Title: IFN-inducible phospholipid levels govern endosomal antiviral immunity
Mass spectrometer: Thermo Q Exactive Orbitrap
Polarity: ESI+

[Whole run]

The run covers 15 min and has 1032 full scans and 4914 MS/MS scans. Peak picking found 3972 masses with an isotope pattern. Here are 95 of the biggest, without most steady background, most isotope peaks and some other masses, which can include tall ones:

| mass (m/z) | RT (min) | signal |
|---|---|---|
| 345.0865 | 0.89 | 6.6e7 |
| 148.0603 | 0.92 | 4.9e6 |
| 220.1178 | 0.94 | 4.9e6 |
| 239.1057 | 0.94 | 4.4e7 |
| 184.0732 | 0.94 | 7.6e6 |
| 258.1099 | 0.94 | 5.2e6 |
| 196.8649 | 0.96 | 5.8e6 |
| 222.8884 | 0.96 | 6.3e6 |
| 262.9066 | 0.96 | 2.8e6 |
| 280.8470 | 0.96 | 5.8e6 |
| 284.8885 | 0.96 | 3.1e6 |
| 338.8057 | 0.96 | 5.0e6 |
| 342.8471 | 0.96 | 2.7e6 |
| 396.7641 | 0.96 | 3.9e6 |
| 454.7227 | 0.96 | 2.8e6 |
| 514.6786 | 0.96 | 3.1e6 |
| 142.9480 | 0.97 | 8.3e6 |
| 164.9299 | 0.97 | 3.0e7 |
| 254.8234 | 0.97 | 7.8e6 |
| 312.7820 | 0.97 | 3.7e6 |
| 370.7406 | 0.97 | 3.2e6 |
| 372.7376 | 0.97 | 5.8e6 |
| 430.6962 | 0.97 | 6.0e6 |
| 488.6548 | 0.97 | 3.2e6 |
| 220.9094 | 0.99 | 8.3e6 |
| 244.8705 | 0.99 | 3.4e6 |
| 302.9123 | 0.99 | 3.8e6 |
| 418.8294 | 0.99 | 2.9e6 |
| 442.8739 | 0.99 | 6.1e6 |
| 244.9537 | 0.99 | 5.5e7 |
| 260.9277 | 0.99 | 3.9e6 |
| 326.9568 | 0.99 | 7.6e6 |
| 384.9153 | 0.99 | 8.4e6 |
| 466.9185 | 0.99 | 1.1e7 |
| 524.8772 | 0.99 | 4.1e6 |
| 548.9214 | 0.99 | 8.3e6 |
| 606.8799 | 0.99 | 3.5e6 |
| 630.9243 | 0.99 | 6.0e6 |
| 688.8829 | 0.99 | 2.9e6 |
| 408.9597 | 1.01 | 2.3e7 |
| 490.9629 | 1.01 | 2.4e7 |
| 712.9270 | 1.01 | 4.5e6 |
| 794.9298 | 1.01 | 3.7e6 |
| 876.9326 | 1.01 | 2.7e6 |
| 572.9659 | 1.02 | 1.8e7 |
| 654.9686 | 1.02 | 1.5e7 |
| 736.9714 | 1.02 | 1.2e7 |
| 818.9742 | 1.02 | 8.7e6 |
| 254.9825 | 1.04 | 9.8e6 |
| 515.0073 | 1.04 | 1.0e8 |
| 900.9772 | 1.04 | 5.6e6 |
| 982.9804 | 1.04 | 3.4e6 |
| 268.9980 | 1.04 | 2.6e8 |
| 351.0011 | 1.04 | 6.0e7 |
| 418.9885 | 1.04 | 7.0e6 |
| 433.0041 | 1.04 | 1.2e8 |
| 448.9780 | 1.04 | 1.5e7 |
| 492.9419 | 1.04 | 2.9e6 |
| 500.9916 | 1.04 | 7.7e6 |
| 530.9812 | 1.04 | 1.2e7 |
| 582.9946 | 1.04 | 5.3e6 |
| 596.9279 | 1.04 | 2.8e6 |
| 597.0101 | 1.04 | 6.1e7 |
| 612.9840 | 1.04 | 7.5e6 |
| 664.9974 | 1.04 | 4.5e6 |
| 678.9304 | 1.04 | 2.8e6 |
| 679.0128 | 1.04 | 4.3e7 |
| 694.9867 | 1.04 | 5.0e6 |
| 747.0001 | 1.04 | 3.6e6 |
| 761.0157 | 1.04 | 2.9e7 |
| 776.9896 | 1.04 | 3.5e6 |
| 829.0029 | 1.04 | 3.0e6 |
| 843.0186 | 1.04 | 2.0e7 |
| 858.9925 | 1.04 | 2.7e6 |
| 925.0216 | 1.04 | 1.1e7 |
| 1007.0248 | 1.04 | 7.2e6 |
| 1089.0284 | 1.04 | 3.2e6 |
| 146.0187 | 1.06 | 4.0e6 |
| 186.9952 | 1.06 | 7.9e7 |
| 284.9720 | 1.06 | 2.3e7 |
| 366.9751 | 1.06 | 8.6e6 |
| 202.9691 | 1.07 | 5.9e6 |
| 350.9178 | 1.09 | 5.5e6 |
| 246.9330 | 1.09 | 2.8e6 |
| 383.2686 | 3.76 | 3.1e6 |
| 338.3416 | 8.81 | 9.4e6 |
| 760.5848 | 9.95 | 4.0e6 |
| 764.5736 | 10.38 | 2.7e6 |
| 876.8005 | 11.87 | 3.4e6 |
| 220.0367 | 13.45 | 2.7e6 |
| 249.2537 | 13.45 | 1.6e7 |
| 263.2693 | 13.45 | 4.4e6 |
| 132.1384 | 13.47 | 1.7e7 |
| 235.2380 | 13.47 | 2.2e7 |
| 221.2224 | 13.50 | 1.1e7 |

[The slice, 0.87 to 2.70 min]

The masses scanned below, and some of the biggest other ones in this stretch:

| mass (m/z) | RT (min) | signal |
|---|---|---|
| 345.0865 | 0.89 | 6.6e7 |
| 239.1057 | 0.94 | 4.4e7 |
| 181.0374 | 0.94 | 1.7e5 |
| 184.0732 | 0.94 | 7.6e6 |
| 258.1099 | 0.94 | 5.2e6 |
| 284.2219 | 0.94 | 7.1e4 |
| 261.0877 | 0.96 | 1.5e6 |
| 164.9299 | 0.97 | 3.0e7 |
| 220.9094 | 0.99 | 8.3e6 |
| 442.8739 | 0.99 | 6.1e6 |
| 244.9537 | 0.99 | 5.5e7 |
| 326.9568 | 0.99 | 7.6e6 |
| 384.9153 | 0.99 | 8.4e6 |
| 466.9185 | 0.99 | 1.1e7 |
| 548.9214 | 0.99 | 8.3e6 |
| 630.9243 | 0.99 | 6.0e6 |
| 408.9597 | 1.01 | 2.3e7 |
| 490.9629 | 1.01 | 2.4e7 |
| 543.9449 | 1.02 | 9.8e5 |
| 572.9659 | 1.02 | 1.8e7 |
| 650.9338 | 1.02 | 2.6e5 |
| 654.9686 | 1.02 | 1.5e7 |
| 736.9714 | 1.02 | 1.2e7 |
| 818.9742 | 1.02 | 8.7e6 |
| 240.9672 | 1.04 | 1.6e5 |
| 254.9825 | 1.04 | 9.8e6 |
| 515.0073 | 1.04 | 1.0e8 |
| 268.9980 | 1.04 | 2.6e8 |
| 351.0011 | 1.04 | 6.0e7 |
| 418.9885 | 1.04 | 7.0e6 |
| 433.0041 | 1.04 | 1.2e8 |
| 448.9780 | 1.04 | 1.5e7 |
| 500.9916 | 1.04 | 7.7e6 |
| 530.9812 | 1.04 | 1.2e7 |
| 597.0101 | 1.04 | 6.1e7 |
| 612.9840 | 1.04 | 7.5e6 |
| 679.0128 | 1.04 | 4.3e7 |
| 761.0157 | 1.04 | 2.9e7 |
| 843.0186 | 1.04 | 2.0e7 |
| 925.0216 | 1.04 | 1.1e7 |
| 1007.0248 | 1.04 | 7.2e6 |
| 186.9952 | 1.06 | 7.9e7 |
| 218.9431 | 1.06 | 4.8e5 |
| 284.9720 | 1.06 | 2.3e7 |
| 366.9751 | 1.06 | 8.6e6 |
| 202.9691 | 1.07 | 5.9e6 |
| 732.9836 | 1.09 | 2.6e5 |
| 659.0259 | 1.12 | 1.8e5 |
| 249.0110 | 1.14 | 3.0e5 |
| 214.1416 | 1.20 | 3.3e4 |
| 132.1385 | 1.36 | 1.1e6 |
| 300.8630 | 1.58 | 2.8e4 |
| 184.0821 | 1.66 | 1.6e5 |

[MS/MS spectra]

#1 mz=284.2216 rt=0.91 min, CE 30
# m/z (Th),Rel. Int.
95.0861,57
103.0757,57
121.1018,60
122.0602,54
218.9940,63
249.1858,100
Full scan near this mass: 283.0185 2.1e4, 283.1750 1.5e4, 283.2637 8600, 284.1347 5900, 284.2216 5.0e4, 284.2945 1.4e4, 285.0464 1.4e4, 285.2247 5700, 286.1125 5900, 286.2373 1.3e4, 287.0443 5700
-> Best ion formula, uncertain: C16H30NO3+.
Annotated peaks:
249.1858 = C16H25O2+ (H2O + NH3 lost)
122.0602 = C7H8NO+
121.1018 = C9H13+
103.0757 = C5H11O2+
95.0861 = C7H11+

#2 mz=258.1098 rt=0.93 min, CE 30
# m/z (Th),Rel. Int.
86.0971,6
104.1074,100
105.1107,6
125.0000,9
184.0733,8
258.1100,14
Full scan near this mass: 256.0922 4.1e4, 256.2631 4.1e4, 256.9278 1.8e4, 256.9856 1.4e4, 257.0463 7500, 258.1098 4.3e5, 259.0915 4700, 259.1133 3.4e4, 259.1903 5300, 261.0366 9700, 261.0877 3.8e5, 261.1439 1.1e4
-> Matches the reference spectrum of Glycero-3-phosphocholine. Formula C8H21NO6P, ion [M]+, structure OP(=O)(OCC[N+](C)(C)C)OCC(O)CO. Belongs to Lipids and lipid-like molecules / Glycerophospholipids.
Annotated peaks:
258.1100 = precursor
184.0733 = C5H15NO4P+ (C3H6O2 lost)
125.0000 = C2H6O4P+
104.1074 = C5H14NO+
86.0971 = C5H12N+

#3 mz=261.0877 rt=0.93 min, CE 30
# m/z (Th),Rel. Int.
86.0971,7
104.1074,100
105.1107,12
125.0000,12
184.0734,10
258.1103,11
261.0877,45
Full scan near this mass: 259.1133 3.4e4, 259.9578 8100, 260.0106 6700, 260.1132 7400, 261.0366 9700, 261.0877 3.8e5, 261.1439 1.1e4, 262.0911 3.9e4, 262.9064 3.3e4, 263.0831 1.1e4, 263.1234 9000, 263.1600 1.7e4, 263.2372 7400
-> 4-(2-Hydroxyethyl)-1-piperazineethanesulfonic acid, O=S(=O)(O)CCN1CCN(CCO)CC1; C8H18N2O4S, [M+Na]+. No standard was run. Likely class: Diazinanes. This ion alone may not settle the call.
Annotated peaks:
261.0877 = precursor
104.1074 = C5H14NO+
86.0971 = C5H12N+

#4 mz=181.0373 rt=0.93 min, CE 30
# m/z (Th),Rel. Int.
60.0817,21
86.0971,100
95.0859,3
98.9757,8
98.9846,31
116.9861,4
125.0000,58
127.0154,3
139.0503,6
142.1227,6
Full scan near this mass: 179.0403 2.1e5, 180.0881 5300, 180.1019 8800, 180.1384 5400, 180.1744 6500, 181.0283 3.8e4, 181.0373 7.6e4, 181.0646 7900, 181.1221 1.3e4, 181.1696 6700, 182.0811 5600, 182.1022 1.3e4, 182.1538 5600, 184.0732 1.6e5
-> Not annotated. The spectrum may be mixed.

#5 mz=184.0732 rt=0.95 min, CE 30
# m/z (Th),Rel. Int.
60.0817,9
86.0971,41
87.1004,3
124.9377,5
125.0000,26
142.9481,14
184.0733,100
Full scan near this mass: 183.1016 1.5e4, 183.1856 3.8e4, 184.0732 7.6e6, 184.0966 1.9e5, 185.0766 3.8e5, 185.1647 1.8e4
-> Putatively Phosphocholine (C5H15NO4P, [M]+): C[N+](C)(C)CCOP(=O)(O)O. Class: Organonitrogen compounds.
Annotated peaks:
184.0733 = precursor
125.0000 = C2H6O4P+ (C3H9N lost)
86.0971 = C5H12N+ (H3PO4 lost)
60.0817 = C3H10N+ protonated trimethylamine

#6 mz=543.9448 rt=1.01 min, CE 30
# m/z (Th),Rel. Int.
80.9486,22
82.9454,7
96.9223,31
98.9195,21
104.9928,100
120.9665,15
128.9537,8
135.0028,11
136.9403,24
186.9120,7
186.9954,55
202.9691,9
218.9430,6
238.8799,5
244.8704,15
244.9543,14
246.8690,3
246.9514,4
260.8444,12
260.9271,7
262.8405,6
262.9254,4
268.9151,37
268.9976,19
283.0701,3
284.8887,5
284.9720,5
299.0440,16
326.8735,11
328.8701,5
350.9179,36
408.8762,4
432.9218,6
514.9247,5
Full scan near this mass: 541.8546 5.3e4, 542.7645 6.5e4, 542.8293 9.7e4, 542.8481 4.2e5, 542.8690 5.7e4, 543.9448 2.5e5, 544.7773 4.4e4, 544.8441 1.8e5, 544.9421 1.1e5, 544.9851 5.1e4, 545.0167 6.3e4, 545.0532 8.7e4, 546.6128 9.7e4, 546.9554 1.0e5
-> Likely inorganic or metal-containing ion.

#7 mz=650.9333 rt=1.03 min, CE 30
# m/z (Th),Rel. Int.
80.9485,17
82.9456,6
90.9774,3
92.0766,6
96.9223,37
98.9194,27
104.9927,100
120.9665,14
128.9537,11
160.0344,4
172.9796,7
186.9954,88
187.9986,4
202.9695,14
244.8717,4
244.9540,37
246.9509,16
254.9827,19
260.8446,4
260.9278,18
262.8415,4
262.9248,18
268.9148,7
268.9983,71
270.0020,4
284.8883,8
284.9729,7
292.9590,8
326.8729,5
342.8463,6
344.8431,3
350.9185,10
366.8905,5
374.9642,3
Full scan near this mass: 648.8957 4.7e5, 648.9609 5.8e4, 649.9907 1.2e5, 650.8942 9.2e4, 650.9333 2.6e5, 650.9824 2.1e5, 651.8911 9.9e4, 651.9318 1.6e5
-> Likely inorganic or metal-containing ion. The spectrum may be mixed.

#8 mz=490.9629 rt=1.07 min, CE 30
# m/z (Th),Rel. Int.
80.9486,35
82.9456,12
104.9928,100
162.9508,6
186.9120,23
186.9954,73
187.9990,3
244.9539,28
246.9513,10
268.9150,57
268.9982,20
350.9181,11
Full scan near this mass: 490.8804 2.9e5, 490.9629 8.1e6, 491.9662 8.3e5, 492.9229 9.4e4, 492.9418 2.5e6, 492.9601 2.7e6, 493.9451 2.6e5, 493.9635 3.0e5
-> Likely salt cluster ion: C10H15O10ClNa7+.

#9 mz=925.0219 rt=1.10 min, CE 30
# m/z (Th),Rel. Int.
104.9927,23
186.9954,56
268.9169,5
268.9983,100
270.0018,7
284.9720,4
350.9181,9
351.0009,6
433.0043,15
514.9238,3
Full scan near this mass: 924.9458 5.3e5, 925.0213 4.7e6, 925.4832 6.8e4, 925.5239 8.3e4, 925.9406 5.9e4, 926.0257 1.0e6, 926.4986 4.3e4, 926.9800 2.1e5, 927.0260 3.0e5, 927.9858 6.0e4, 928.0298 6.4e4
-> Likely salt cluster ion: C22H33O22Na12+.

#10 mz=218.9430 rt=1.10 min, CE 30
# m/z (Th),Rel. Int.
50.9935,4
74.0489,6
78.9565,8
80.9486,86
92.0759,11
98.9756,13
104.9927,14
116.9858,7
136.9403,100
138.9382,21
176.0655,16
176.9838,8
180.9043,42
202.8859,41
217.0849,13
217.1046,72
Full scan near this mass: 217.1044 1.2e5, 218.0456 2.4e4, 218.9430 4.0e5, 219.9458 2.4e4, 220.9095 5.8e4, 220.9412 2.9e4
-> Likely inorganic or metal-containing ion.

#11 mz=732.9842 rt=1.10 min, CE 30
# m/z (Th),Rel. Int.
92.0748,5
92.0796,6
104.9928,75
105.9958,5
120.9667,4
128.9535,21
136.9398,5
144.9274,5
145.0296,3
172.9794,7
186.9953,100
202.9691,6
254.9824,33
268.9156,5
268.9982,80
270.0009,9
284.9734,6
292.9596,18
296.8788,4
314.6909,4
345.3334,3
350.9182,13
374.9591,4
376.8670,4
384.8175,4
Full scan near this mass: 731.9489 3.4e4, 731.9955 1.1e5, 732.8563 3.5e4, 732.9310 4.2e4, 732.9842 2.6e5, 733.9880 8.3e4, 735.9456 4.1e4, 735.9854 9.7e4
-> Likely salt cluster ion: C16H21O16F3Na9+.

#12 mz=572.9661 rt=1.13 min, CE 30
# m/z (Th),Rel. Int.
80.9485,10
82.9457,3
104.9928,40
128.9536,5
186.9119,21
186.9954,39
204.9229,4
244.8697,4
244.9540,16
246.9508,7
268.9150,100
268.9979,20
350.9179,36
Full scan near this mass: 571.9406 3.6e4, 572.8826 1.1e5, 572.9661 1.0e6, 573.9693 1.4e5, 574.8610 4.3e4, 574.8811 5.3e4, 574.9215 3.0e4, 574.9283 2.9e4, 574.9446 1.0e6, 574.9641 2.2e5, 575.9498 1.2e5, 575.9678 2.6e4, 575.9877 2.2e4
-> Likely inorganic or metal-containing ion.

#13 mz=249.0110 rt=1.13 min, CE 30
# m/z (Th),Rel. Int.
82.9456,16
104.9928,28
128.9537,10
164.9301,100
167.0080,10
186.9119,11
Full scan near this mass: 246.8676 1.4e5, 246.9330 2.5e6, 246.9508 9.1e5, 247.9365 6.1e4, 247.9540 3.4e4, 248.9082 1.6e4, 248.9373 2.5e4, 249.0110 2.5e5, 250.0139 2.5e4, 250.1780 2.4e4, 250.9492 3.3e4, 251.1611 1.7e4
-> Likely inorganic or metal-containing ion.

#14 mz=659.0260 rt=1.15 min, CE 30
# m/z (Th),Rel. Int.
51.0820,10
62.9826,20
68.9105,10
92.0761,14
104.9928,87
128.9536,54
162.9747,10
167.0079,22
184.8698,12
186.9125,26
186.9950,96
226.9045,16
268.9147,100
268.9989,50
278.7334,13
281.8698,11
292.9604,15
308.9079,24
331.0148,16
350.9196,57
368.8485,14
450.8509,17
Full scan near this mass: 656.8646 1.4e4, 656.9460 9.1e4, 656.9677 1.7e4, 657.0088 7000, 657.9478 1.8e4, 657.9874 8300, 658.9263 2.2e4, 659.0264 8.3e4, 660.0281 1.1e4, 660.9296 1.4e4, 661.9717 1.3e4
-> Likely inorganic or metal-containing ion.

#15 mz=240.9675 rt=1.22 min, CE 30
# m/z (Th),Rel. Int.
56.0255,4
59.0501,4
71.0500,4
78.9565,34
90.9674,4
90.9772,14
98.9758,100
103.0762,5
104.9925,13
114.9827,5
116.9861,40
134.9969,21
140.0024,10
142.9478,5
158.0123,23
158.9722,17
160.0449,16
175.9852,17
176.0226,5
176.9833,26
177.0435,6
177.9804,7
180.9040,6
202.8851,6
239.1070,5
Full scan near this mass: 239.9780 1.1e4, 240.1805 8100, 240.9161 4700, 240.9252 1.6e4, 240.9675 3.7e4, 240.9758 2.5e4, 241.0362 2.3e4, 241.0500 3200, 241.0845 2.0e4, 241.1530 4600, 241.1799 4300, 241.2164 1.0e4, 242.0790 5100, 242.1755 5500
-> Likely inorganic or metal-containing ion. The spectrum may be mixed.

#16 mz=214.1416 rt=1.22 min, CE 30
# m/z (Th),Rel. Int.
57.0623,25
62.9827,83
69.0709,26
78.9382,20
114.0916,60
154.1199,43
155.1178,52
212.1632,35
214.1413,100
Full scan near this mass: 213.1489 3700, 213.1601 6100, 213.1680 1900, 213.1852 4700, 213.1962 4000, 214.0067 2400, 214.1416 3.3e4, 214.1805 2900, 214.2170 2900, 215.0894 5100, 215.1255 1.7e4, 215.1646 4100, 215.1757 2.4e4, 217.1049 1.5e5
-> Best ion formula, uncertain: C9H21NNaO3+. This ion alone may not settle the call.

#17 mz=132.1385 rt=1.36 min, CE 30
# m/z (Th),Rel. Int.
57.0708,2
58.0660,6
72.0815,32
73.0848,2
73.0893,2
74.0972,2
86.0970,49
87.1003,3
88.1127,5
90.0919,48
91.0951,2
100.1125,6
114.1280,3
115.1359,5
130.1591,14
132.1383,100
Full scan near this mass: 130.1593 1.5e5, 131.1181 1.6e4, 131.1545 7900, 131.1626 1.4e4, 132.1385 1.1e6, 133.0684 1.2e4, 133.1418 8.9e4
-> Composition C7H18NO+; not identified further. Likely class: Organonitrogen compounds.
Annotated peaks:
132.1383 = precursor
114.1280 = C7H16N+ (H2O lost)
100.1125 = C6H14N+ (CH4O lost)
90.0919 = C4H12NO+ (C3H6 lost)
88.1127 = C5H14N+ (C2H4O lost)
86.0970 = C5H12N+ (C2H6O lost)
74.0972 = C4H12N+ (C3H6O lost)
72.0815 = C4H10N+ (C3H8O lost)
58.0660 = C3H8N+ (C4H10O lost)

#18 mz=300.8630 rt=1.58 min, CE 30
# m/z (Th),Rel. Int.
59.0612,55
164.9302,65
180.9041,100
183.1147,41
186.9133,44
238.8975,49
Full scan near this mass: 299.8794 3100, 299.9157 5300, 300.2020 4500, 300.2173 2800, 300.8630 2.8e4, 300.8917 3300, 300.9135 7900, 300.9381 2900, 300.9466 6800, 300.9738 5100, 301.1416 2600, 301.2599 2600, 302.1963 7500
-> Likely inorganic or metal-containing ion. The spectrum may be mixed.

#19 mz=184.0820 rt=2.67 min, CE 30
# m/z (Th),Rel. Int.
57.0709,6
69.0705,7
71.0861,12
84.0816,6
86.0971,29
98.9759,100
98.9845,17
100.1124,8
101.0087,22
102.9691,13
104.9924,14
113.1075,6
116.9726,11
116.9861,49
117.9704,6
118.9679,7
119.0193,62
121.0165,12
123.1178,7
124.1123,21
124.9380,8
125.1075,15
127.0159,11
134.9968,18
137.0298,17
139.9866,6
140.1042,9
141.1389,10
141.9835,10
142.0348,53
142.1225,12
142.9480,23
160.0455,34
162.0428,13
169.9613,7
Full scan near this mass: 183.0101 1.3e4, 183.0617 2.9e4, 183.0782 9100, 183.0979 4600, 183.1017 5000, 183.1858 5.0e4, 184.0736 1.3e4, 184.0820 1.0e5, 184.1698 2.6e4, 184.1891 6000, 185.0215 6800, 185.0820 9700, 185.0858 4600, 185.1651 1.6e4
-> Mass differences fit C3H6 to 142.0348. Low-mass fragments fit 113.1075 C6H13N2+.

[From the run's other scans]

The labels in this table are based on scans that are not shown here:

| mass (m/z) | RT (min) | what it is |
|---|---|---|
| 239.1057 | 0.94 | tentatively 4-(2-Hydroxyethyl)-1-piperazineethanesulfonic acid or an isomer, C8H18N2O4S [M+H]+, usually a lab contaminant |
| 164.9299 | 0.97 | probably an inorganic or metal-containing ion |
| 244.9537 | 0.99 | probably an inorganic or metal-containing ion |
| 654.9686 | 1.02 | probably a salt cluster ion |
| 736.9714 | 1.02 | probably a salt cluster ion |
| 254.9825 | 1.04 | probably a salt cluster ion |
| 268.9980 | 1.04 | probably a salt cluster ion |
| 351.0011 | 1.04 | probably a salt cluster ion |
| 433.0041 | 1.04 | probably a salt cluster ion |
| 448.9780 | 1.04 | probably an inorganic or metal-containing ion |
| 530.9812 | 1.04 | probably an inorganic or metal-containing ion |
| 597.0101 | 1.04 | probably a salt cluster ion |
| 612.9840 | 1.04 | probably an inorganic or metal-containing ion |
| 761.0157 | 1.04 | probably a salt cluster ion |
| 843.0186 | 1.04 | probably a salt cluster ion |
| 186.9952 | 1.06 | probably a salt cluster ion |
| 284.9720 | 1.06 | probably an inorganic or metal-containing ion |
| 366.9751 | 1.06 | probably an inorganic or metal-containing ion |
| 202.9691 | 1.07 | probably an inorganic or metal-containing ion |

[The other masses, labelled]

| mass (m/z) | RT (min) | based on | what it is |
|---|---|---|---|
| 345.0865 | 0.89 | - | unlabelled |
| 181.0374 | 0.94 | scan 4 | unlabelled |
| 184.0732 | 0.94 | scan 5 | putatively Phosphocholine, C5H15NO4P [M]+ |
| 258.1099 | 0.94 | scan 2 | putatively Glycero-3-phosphocholine, C8H21NO6P [M]+ |
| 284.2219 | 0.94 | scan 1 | tentatively C16H30NO3+ |
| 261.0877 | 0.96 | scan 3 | likely 4-(2-Hydroxyethyl)-1-piperazineethanesulfonic acid, C8H18N2O4S [M+Na]+, usually a lab contaminant |
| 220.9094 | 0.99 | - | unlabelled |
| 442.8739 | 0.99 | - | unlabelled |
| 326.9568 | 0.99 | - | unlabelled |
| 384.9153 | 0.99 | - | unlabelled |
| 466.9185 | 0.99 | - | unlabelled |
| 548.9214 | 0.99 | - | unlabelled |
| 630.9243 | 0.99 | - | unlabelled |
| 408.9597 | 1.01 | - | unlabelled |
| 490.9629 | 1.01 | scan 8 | probably a salt cluster ion |
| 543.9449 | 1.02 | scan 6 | probably an inorganic or metal-containing ion |
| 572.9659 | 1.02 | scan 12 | probably an inorganic or metal-containing ion |
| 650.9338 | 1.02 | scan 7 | probably an inorganic or metal-containing ion |
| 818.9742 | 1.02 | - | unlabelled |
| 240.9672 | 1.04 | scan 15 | probably an inorganic or metal-containing ion |
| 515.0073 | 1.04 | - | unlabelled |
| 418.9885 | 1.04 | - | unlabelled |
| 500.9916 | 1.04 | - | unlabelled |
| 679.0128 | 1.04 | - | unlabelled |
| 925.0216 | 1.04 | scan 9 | probably a salt cluster ion |
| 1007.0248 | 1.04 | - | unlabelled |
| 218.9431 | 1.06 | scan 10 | probably an inorganic or metal-containing ion |
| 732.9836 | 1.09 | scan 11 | probably a salt cluster ion |
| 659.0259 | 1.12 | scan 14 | probably an inorganic or metal-containing ion |
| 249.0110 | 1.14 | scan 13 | probably an inorganic or metal-containing ion |
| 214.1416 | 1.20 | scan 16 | tentatively C9H21NNaO3+ |
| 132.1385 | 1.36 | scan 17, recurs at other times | C7H18NO+ (perhaps background, or a peak's tail) |
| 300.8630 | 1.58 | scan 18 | probably an inorganic or metal-containing ion |
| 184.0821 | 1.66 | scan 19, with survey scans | probably an isotope peak of 183.0784 |